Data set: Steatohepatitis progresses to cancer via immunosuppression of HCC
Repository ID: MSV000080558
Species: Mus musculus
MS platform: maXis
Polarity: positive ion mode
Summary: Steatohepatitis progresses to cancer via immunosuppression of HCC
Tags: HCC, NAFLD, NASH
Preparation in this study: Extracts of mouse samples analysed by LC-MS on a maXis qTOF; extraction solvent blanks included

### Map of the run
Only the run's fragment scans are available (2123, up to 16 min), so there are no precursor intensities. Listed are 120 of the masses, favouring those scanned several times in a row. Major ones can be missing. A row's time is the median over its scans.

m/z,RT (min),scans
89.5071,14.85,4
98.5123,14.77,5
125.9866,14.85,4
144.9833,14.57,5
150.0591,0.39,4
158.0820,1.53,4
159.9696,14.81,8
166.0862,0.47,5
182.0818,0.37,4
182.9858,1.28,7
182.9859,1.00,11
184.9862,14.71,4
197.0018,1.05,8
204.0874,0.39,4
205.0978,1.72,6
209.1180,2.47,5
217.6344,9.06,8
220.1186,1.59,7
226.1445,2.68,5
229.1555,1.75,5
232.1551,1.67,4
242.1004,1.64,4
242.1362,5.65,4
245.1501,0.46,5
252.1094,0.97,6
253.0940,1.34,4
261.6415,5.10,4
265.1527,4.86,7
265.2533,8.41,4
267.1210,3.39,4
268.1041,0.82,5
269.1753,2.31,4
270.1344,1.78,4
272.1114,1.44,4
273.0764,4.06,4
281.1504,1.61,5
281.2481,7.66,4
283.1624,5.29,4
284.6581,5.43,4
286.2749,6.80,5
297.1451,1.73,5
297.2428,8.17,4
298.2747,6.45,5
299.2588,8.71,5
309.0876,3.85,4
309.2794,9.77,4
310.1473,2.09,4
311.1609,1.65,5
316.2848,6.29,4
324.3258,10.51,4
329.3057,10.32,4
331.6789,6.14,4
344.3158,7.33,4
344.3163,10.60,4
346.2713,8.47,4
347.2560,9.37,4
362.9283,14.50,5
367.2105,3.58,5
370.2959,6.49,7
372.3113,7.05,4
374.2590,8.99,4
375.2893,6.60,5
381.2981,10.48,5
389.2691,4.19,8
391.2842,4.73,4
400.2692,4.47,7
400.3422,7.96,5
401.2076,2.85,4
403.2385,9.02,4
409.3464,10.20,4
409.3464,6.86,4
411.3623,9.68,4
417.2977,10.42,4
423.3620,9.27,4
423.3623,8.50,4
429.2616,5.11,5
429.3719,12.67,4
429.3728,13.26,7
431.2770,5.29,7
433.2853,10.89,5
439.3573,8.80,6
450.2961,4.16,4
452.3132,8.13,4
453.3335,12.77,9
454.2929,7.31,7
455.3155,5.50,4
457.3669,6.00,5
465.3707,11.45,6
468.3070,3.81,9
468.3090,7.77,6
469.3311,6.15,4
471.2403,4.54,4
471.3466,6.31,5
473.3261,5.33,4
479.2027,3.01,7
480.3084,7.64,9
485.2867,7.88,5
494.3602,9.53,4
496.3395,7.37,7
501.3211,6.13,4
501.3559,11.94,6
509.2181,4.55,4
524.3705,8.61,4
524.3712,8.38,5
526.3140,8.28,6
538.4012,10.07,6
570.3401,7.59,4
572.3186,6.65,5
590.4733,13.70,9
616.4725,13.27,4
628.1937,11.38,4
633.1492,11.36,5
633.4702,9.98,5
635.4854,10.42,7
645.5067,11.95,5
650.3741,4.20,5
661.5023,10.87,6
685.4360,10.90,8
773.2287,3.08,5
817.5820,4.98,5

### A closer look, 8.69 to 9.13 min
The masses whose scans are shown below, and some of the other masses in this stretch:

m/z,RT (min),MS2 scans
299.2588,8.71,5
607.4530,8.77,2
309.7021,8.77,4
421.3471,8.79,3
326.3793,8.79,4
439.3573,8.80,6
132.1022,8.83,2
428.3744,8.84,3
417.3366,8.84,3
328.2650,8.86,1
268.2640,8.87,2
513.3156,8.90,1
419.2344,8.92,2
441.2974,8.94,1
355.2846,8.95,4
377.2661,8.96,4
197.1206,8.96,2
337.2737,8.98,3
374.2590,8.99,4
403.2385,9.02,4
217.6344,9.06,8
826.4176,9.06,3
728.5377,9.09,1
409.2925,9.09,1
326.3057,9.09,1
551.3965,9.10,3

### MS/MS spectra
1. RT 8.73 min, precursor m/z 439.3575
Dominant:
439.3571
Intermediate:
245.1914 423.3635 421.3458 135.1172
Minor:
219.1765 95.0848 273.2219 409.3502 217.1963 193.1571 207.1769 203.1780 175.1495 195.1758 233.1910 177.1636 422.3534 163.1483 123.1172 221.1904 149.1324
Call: Tentative composition C30H47O2+. (p = 0.86)

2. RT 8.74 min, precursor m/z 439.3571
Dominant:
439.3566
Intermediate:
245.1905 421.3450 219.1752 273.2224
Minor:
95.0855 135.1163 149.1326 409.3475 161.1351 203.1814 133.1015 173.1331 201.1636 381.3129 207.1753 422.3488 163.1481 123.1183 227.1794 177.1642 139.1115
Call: The ion is C30H47O2+. (p = 1.00)

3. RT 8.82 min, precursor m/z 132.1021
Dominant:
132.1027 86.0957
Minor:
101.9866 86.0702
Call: C6H14NO2+; most likely C6H13NO2 as [M+H]+. No structure assigned. (p = 0.98) Class: Carboxylic acids and derivatives.

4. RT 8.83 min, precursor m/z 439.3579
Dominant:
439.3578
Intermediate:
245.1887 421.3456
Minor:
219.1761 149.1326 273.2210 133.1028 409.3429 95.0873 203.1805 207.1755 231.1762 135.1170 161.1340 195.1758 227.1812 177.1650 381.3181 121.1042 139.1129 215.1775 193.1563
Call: The ion is C30H47O2+. (p = 1.00)

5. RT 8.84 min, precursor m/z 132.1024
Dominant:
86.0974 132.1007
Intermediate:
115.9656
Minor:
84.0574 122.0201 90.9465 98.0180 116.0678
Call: C6H14NO2+; most likely C6H13NO2 as [M+H]+. No structure assigned. (p = 0.98). Class: Carboxylic acids and derivatives.
Ranked candidates for C6H13NO2 [M+H]+:
- 21% Isoleucine, CCC(C)C(N)C(=O)O
- 6% Leucine, CC(C)CC(N)C(=O)O
- 73% other

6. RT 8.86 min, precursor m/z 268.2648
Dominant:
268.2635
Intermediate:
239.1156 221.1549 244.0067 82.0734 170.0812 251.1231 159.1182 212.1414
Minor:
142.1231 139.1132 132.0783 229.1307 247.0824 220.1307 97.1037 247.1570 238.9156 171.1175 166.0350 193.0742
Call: Tentative composition C17H34NO+. This scan alone may not settle the call. Much of the strong signal is not assigned to this ion.

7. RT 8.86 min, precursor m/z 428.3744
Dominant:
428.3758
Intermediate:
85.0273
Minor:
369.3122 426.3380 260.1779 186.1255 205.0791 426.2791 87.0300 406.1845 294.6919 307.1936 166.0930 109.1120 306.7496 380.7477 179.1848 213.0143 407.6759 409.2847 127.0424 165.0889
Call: Tentative composition C25H50NO4+.

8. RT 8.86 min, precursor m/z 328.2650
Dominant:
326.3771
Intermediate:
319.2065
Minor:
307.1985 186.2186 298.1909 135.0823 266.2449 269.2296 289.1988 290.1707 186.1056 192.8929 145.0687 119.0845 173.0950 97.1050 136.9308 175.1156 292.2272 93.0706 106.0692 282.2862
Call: Tentative composition C22H34NO+. This scan alone may not settle the call. Much of the strong signal is not assigned to this ion.

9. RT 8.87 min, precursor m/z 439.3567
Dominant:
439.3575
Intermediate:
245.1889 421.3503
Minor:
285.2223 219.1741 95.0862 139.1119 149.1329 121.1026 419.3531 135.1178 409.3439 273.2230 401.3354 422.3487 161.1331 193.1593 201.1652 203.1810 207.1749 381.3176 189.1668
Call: The ion is C30H47O2+. (p = 1.00)

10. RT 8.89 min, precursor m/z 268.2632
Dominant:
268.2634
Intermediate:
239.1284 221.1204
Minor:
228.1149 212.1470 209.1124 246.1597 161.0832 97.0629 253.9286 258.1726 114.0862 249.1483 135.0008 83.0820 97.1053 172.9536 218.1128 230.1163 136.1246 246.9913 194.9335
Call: Tentative composition C17H34NO+. This scan alone may not settle the call.

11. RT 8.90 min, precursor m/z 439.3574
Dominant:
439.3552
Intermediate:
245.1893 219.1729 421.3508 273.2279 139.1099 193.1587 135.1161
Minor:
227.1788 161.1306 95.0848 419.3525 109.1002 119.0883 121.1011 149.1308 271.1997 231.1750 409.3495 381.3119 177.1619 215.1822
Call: The ion is C30H47O2+. This scan alone may not settle the call.

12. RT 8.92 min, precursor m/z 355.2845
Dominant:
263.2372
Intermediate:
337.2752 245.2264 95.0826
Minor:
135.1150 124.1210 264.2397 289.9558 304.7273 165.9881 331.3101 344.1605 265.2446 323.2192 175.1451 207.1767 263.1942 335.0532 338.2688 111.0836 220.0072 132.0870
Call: Losses from the precursor: H2O to 337.2752. Likely the lipid MG 18:2 (C21H38O4, [M+H]+). (p = 0.90)

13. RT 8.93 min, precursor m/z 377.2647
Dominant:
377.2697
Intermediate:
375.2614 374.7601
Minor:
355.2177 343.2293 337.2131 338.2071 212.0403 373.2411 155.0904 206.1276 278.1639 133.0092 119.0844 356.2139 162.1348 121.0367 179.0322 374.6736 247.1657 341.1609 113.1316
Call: Appears at about the same time as scan 12, and together they fit one molecule, C21H38O4, as [M+H]+ there and [M+Na]+ here. That would make the ion C21H38NaO4+.

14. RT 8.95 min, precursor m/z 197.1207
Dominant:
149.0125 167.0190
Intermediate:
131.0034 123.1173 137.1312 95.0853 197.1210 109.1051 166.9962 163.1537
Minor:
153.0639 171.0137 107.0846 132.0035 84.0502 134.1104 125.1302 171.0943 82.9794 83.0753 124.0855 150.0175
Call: Unknown.

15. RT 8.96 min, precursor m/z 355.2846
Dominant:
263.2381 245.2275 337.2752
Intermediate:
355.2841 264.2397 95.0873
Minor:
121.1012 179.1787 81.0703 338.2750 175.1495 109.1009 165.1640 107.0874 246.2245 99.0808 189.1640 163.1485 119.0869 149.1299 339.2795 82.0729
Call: MG 18:2, C21H38O4, [M+H]+ (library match). (monoacylglycerol)

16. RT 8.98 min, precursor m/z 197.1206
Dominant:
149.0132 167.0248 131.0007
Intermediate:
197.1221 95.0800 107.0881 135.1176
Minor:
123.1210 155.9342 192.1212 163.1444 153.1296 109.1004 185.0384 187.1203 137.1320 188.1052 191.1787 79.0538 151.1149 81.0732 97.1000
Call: Losses from the precursor: C2H2O3 to 123.1210.

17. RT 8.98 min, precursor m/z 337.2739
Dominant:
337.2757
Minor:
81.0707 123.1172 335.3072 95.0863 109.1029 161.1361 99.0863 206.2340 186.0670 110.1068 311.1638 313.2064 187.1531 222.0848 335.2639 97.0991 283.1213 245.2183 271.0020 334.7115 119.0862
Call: The ion is C21H37O3+.

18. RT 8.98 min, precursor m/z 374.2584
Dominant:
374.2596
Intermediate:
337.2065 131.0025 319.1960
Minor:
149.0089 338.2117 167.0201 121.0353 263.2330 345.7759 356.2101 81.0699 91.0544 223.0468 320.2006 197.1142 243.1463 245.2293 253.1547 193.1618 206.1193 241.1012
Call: By mass alone: 91.0544 C7H7+, 81.0699 C6H9+.

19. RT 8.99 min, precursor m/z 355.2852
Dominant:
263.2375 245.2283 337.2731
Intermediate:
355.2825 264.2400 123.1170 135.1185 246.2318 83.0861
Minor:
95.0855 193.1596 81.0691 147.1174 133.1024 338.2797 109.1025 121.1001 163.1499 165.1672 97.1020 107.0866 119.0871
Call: C21H38O4, [M+H]+: MG 18:2 or an isomer (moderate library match). The chain is known only by its carbons and double bonds. Class: monoacylglycerol.

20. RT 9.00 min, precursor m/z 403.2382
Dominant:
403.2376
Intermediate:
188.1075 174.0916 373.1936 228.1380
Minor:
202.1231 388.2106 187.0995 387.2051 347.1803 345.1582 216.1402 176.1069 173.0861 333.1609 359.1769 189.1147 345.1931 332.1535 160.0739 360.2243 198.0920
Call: Possibly a dimer of the ion at 202.1231. Tentative formulas, best first: C26H31N2O2+ 0.51. Top candidate: [M+H]+ of C26H30N2O2.

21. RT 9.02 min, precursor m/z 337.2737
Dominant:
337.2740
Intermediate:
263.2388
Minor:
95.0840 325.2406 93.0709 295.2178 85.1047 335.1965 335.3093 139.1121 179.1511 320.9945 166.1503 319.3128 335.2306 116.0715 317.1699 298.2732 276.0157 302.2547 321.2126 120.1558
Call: A weak lead: MG 18:2, C21H38O4, [M+H-H2O]+.

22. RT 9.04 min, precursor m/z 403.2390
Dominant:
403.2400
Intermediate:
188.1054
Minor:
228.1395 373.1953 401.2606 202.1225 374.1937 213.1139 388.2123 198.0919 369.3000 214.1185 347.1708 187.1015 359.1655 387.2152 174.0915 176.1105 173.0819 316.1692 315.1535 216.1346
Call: Tentative composition C26H31N2O2+.

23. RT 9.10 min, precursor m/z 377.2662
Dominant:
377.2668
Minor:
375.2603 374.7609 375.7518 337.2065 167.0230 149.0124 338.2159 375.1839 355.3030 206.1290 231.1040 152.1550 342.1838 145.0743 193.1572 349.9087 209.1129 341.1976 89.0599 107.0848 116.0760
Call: Comes out with scan 12, and the two masses fit one molecule, C21H38O4, as [M+H]+ there and [M+Na]+ here. That would make the ion C21H38NaO4+.

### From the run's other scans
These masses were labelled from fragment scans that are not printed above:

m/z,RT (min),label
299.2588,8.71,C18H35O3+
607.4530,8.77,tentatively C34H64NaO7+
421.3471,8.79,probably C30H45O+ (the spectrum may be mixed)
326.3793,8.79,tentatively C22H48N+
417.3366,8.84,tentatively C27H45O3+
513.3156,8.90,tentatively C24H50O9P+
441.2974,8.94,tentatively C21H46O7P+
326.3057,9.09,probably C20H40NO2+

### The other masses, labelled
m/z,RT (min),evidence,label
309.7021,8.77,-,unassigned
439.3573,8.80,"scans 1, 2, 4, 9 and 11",tentatively C30H47O2+
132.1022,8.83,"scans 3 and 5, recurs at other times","probably C6H13NO2 [M+H]+ (perhaps background, or a peak's tail)"
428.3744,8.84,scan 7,tentatively C25H50NO4+
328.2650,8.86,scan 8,tentatively C22H34NO+ (the spectrum may be mixed)
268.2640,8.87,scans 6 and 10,tentatively C17H34NO+ (the spectrum may be mixed)
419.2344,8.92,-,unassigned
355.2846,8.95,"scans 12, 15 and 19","likely MG 18:2, C21H38O4 [M+H]+"
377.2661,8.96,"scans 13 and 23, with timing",probably [M+Na]+ of the molecule that gives 355.2846 (likely MG 18:2)
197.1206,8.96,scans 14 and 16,unassigned
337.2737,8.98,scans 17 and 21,"tentatively MG 18:2, C21H38O4 [M+H-H2O]+"
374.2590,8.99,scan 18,unassigned
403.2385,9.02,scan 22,tentatively C26H31N2O2+
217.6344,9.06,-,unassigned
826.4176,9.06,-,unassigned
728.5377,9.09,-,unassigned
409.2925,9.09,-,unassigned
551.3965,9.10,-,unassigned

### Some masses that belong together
- At 8.95 min, 2 masses probably come from one molecule, likely MG 18:2 (C21H38O4): 355.2846 [M+H]+ and 377.2661 [M+Na]+.